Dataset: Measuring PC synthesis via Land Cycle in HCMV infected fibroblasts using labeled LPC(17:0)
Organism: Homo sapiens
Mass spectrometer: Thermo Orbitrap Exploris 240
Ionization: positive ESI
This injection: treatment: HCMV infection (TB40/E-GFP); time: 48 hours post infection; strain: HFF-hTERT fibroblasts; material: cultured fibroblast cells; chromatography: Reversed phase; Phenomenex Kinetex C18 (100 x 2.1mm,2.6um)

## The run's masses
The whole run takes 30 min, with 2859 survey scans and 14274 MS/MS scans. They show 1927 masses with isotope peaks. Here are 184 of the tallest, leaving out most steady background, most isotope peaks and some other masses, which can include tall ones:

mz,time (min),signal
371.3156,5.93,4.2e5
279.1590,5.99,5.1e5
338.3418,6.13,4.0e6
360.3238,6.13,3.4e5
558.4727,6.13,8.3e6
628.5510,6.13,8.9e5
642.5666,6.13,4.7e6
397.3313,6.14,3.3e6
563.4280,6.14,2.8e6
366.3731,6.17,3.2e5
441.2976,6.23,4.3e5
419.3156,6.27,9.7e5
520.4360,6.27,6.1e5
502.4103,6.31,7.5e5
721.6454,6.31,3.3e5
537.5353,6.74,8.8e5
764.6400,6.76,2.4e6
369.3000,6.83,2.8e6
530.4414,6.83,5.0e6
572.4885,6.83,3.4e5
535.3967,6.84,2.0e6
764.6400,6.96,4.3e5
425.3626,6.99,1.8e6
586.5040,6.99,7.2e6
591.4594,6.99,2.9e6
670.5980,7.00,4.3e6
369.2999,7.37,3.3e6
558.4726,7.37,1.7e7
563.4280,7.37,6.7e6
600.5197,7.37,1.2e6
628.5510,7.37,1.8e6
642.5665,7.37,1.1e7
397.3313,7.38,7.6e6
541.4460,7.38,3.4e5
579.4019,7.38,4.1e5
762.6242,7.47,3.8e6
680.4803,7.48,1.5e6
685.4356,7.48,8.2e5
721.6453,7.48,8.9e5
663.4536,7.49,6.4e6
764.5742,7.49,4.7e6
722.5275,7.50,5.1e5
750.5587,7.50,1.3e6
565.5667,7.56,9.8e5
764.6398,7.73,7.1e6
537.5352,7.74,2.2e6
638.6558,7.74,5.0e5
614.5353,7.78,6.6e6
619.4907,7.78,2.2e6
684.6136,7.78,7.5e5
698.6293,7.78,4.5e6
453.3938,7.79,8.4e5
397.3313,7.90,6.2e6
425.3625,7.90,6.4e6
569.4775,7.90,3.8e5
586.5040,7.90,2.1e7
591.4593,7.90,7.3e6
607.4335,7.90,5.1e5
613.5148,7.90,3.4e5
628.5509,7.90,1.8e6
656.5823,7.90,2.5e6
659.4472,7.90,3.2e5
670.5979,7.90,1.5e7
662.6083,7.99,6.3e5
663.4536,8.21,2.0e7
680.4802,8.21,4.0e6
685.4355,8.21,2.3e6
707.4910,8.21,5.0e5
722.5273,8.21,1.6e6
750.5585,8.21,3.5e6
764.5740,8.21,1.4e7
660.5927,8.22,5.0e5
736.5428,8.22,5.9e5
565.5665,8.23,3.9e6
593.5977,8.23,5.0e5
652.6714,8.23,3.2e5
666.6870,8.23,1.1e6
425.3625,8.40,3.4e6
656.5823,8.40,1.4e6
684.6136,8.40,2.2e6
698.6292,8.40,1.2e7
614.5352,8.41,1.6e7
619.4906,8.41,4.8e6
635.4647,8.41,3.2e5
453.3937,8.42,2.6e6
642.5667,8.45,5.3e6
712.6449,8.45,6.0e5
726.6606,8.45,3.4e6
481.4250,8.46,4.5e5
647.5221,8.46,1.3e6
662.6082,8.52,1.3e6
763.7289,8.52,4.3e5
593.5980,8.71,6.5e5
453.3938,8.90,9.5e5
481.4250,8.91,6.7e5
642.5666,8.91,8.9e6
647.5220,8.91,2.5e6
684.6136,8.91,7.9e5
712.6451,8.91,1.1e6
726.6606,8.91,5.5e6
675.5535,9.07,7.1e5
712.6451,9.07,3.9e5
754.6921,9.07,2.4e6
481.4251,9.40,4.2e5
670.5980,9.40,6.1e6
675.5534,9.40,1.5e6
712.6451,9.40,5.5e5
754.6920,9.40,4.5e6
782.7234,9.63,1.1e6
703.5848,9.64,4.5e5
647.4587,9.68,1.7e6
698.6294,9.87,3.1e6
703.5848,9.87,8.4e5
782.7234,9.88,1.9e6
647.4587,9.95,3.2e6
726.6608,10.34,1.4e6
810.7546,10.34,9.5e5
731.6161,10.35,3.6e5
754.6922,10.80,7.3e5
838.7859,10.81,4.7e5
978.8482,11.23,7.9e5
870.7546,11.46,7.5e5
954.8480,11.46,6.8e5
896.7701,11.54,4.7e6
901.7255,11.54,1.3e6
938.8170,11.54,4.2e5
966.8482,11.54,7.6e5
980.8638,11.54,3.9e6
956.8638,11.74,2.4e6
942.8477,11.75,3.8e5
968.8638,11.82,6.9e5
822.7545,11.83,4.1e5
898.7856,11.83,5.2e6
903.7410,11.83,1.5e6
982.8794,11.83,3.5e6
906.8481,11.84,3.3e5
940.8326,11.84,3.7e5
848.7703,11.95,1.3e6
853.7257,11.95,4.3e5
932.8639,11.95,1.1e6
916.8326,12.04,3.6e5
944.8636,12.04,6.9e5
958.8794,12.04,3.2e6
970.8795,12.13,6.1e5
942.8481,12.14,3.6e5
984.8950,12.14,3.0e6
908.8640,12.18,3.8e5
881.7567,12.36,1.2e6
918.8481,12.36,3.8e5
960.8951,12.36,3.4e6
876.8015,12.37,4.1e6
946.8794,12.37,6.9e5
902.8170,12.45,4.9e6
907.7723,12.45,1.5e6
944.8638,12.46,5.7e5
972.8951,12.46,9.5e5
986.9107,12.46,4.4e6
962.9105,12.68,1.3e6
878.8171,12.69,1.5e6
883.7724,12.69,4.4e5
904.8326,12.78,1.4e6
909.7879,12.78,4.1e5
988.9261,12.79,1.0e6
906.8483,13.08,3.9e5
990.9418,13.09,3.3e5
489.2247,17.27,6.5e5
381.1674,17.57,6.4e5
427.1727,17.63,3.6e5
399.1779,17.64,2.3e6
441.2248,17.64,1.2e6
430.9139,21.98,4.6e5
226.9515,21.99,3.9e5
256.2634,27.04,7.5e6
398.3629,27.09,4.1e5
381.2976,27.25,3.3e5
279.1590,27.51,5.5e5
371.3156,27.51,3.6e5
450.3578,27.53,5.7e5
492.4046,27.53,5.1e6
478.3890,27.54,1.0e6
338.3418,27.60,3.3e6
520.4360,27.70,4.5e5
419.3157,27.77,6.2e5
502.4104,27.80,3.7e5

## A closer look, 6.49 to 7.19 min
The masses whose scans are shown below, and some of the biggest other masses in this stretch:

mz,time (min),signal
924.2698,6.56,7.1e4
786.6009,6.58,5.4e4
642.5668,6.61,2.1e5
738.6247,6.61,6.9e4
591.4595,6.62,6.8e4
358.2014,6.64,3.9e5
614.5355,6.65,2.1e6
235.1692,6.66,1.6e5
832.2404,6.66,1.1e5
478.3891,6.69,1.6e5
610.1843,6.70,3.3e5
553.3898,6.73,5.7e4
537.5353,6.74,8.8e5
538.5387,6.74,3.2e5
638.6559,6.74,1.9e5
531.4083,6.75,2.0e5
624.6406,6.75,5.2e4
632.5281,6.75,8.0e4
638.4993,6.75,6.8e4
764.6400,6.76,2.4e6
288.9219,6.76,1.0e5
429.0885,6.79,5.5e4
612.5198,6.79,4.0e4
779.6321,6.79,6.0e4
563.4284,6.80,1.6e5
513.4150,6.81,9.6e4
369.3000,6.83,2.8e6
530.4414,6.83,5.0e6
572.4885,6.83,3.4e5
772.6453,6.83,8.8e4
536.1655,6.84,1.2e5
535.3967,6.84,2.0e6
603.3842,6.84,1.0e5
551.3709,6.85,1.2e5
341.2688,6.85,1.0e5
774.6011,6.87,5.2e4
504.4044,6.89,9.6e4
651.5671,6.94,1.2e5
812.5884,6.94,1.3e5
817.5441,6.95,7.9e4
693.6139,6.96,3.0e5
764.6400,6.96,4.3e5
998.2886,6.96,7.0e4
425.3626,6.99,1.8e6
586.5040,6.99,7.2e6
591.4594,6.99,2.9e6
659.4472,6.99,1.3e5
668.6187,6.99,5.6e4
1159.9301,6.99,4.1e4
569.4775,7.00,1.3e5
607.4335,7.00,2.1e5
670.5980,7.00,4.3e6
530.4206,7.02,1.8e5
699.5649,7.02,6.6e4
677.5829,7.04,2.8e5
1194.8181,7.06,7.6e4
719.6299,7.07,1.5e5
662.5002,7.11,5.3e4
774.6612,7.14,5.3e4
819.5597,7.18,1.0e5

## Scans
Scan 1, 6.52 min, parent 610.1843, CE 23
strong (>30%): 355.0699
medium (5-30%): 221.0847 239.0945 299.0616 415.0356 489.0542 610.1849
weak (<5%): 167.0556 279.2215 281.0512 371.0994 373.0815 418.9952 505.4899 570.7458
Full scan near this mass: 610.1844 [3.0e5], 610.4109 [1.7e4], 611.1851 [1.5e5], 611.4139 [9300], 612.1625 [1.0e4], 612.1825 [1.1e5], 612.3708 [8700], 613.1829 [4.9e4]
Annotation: Likely siloxane background ion. Confidence 0.95.

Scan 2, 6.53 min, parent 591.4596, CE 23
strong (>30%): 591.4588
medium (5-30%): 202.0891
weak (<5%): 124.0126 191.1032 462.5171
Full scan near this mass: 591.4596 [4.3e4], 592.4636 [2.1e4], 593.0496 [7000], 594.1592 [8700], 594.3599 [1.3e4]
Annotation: Composition C34H64NaO6+; not identified further. Another ion of the same compound would help confirm this.

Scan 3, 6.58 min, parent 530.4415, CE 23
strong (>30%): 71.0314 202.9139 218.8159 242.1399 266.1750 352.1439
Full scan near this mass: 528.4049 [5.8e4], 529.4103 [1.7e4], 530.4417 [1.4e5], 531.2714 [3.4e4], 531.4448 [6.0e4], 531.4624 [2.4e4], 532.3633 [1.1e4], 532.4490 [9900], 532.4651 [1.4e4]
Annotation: Best ion formula, uncertain: C30H60NO6+. A better scan would help confirm this. Much of the strong signal is not assigned to this ion.

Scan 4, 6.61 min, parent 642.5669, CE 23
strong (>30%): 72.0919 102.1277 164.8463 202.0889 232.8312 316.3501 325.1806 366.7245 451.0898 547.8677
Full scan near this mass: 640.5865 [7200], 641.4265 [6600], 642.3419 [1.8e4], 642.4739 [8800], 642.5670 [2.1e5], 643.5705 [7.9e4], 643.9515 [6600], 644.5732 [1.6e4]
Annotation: Best ion formula, uncertain: C38H76NO6+. A better scan would help confirm this. Much of the strong signal is not assigned to this ion.

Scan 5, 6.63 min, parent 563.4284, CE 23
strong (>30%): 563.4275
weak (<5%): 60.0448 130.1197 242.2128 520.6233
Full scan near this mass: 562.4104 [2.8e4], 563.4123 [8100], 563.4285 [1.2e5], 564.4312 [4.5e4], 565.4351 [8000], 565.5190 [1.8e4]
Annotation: Composition C32H60NaO6+; not identified further. Another ion of the same compound would help confirm this.

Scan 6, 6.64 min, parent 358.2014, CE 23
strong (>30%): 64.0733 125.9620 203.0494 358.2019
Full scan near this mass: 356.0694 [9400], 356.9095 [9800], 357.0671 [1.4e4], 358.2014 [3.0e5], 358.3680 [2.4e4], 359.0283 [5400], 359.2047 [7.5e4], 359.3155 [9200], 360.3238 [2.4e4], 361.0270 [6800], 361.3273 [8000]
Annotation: Best ion formula, uncertain: C21H28NO4+. A better scan would help confirm this.

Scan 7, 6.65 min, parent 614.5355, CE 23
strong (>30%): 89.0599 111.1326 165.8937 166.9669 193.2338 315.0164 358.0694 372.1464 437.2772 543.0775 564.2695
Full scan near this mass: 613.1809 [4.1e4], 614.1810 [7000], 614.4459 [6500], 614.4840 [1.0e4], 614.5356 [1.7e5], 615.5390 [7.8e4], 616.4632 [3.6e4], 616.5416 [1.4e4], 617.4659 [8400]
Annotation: Composition C36H72NO6+; not identified further. A better scan would help confirm this. Much of the strong signal is not assigned to this ion.

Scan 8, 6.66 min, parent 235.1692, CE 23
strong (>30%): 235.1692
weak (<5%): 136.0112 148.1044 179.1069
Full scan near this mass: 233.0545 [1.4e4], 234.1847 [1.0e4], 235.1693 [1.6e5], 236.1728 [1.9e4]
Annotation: Best ion formula, uncertain: C15H23O2+.

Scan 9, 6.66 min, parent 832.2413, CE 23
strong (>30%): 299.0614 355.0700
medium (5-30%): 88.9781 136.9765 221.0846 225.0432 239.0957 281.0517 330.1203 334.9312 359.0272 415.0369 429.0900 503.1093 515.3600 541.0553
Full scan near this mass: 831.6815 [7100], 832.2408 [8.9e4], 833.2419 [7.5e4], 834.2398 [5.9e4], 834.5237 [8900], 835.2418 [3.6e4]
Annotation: Likely siloxane background ion. Confidence 0.95.

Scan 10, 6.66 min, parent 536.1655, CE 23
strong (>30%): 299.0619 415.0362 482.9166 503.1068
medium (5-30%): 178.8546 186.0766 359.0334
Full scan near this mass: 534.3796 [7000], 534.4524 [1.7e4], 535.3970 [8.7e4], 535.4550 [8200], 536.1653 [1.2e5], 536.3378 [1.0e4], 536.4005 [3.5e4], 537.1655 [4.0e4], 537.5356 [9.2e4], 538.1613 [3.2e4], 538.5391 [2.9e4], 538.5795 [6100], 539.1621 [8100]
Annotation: Likely siloxane background ion. Confidence 0.95.

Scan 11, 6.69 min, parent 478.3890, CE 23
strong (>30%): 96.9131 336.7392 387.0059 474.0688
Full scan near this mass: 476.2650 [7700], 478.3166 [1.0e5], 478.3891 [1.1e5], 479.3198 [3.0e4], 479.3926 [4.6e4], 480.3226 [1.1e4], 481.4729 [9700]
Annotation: Best ion formula, uncertain: C29H52NO4+. A better scan would help confirm this. Much of the strong signal is not assigned to this ion.

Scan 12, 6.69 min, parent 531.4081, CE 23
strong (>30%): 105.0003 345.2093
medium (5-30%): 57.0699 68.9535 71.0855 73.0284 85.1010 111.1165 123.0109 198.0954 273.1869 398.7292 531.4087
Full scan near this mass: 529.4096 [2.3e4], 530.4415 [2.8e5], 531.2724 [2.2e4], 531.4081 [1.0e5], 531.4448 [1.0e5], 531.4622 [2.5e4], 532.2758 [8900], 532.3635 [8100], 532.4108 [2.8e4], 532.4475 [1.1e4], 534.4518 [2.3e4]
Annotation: Composition C30H59O5S+; not identified further. Confidence 1.00. Likely class: Carboxylic acids and derivatives.
Assigned peaks: m/z 531.4087 C30H59O5S+ (precursor) | m/z 345.2093 C18H33O4S+ | m/z 123.0109 C3H7O3S+ | m/z 111.1165 C8H15+ | m/z 105.0003 C3H5O2S+ | m/z 85.1010 C6H13+ | m/z 73.0284 C3H5O2+ | m/z 71.0855 C5H11+ | m/z 57.0699 C4H9+

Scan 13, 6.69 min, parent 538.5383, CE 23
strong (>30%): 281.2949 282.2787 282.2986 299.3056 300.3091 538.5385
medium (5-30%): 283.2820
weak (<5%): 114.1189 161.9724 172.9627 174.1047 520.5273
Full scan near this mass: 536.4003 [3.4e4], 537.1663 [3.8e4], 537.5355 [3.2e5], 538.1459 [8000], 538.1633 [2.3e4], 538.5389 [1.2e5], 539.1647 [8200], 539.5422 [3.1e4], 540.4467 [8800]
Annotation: Composition C34H69N2O2+; not identified further. The selected precursor is its M+1 isotope peak.

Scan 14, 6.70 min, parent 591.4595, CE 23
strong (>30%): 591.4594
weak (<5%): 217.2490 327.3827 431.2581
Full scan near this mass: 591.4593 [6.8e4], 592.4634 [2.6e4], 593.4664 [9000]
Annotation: Best ion formula, uncertain: C34H64NaO6+. Another ion of the same compound would help confirm this.

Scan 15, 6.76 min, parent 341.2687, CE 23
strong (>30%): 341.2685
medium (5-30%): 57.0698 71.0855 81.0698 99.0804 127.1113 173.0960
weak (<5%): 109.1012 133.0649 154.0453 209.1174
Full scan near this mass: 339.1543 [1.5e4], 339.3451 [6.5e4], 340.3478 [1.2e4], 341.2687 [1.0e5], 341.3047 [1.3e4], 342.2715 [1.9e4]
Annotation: Composition C20H37O4+; not identified further. Confidence 0.98.
Assigned peaks: m/z 341.2685 C20H37O4+ (precursor) | m/z 173.0960 C12H13O+ | m/z 133.0649 C9H9O+ | m/z 127.1113 C8H15O+ | m/z 109.1012 C8H13+ | m/z 99.0804 C6H11O+ | m/z 81.0698 C6H9+ | m/z 71.0855 C5H11+ | m/z 57.0698 C4H9+

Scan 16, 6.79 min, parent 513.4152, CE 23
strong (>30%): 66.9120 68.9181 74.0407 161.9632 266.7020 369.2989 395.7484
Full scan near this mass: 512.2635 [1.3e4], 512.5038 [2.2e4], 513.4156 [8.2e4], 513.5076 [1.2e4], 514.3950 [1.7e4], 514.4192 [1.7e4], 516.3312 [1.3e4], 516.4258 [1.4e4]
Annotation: Best ion formula, uncertain: C30H57O6+. Another ion of the same compound would help confirm this.

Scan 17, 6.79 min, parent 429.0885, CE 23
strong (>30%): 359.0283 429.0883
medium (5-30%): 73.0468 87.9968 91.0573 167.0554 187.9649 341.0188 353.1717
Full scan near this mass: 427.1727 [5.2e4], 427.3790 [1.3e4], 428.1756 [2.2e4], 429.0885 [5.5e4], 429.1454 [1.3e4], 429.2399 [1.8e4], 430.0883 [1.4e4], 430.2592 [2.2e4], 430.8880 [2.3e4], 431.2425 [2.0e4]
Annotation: Likely siloxane background ion. Confidence 0.95.

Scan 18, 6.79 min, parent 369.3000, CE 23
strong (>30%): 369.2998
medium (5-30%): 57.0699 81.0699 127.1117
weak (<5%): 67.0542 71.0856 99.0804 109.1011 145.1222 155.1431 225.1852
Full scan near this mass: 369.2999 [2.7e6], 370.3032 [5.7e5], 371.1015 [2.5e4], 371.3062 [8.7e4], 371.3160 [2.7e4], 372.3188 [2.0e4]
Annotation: Composition C22H41O4+; not identified further. Confidence 1.00. Likely class: Fatty Acyls.
Assigned peaks: m/z 369.2998 C22H41O4+ (precursor) | m/z 225.1852 C14H25O2+ | m/z 155.1431 C10H19O+ | m/z 127.1117 C8H15O+ | m/z 109.1011 C8H13+ | m/z 99.0804 C6H11O+ | m/z 81.0699 C6H9+ | m/z 71.0856 C5H11+ | m/z 57.0699 C4H9+

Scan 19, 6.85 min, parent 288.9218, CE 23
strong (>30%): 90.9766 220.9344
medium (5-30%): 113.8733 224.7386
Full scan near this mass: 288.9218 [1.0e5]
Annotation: Likely inorganic or metal-containing ion. Confidence 0.65.

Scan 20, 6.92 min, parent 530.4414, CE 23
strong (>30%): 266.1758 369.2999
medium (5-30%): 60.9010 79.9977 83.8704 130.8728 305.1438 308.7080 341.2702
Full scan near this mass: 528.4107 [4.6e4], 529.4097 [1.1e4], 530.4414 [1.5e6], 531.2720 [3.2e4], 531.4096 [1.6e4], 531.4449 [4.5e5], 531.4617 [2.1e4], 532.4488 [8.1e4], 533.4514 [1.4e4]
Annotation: Composition C30H60NO6+; not identified further. Confidence 1.00.
Assigned peaks: m/z 369.2999 C22H41O4+ | m/z 266.1758 C15H24NO3+

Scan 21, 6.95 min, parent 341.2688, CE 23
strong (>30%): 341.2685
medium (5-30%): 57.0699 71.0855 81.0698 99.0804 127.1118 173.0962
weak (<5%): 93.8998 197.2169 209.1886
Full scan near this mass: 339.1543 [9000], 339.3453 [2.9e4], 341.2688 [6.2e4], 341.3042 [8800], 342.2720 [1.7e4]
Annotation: Composition C20H37O4+; not identified further. Confidence 0.98.
Assigned peaks: m/z 341.2685 C20H37O4+ (precursor) | m/z 173.0962 C12H13O+ | m/z 127.1118 C8H15O+ | m/z 99.0804 C6H11O+ | m/z 81.0698 C6H9+ | m/z 71.0855 C5H11+ | m/z 57.0699 C4H9+

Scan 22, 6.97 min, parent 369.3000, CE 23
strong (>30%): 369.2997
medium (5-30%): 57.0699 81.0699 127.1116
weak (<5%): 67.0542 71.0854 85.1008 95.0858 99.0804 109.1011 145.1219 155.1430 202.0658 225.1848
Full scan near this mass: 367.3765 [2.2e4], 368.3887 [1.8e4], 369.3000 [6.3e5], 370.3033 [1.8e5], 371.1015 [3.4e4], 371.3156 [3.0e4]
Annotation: Appears at about the same time as scan 20, which has this ion among its fragments, so it may be a piece broken off in the ion source. From this scan alone: Composition C22H41O4+; not identified further. Confidence 1.00. Likely class: Fatty Acyls. May be an in-source fragment.
Assigned peaks: m/z 369.2997 C22H41O4+ (precursor) | m/z 155.1430 C10H19O+ | m/z 145.1219 C8H17O2+ | m/z 127.1116 C8H15O+ | m/z 109.1011 C8H13+ | m/z 99.0804 C6H11O+ | m/z 81.0699 C6H9+ | m/z 71.0854 C5H11+ | m/z 57.0699 C4H9+

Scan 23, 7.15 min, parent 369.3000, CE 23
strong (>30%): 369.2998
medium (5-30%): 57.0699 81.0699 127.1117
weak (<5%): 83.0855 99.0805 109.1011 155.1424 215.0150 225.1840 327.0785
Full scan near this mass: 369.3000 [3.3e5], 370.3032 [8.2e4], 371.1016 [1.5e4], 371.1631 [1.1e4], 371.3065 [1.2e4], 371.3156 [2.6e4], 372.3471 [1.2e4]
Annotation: This mass peaks at the same time as that of scan 20, which has this ion among its fragments, so it may be a piece broken off in the ion source. From this scan alone: Composition C22H41O4+; not identified further. Confidence 1.00. Likely class: Fatty Acyls.
Assigned peaks: m/z 369.2998 C22H41O4+ (precursor) | m/z 225.1840 C14H25O2+ | m/z 155.1424 C10H19O+ | m/z 127.1117 C8H15O+ | m/z 109.1011 C8H13+ | m/z 99.0805 C6H11O+ | m/z 83.0855 C6H11+ | m/z 81.0699 C6H9+ | m/z 57.0699 C4H9+

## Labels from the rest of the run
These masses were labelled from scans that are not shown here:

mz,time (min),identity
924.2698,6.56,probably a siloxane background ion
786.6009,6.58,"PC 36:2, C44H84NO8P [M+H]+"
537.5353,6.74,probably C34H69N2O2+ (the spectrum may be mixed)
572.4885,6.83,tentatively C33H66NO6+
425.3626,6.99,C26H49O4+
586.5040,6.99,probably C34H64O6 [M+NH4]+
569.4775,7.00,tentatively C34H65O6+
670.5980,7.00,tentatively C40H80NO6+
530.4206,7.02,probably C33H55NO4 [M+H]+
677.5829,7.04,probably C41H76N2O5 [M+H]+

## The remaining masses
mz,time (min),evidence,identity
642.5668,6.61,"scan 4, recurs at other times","tentatively C38H76NO6+ (the spectrum may be mixed) (perhaps background, or a peak's tail)"
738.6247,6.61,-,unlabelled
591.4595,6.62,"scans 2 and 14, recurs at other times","probably C34H64NaO6+ (perhaps background, or a peak's tail)"
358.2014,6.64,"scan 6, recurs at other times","tentatively C21H28NO4+ (perhaps background, or a peak's tail)"
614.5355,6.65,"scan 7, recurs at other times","probably C36H72NO6+ (the spectrum may be mixed) (perhaps background, or a peak's tail)"
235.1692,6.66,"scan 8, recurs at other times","tentatively C15H23O2+ (perhaps background, or a peak's tail)"
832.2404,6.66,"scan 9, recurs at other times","probably a siloxane background ion (perhaps background, or a peak's tail)"
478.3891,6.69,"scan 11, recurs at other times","tentatively C29H52NO4+ (the spectrum may be mixed) (perhaps background, or a peak's tail)"
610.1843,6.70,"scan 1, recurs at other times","probably a siloxane background ion (perhaps background, or a peak's tail)"
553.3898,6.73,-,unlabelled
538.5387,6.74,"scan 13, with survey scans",probably an isotope peak of 537.5353
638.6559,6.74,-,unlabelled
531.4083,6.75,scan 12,C30H59O5S+
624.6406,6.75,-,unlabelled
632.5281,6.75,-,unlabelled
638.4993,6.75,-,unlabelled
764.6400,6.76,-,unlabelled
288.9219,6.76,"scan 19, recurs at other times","probably an inorganic or metal-containing ion (perhaps background, or a peak's tail)"
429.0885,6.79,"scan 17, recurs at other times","probably a siloxane background ion (perhaps background, or a peak's tail)"
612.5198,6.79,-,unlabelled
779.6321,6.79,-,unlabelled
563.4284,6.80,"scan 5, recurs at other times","probably C32H60NaO6+ (perhaps background, or a peak's tail)"
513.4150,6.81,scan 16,tentatively C30H57O6+
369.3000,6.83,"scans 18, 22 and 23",C22H41O4+
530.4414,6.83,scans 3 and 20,"tentatively C30H60NO6+ (the spectrum may be mixed), which with 535.3967 and 551.3709 fits [M+NH4]+ of C30H56O6"
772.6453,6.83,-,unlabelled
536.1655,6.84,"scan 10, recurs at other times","probably a siloxane background ion (perhaps background, or a peak's tail)"
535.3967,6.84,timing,probably [M+Na]+ of the molecule that gives 530.4414 (tentatively C30H56O6)
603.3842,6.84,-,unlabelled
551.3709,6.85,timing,probably [M+K]+ of the molecule that gives 530.4414 (tentatively C30H56O6)
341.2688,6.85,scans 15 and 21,C20H37O4+
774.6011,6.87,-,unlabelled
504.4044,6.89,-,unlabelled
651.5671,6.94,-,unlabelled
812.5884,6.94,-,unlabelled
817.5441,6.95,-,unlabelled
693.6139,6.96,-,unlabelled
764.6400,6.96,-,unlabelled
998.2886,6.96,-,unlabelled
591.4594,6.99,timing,probably [M+Na]+ of the molecule that gives 586.5040 (C34H64O6)
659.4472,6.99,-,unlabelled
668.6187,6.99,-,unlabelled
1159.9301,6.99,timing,probably [2M+Na]+ of the molecule that gives 586.5040 (C34H64O6)
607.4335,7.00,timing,probably [M+K]+ of the molecule that gives 586.5040 (C34H64O6)
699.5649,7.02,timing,probably [M+Na]+ of the molecule that gives 677.5829 (C41H76N2O5)
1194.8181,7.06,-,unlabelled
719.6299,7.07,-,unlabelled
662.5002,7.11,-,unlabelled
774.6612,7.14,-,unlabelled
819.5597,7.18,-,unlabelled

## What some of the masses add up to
- At 6.83 min, 3 masses probably come from one molecule, C30H56O6: 530.4414 [M+NH4]+, 535.3967 [M+Na]+ and 551.3709 [M+K]+.
- At 6.99 min, 4 masses probably come from one molecule, C34H64O6: 586.5040 [M+NH4]+, 591.4594 [M+Na]+, 607.4335 [M+K]+ and 1159.9301 [2M+Na]+.
- At 7.04 min, 2 masses probably come from one molecule, C41H76N2O5: 677.5829 [M+H]+ and 699.5649 [M+Na]+.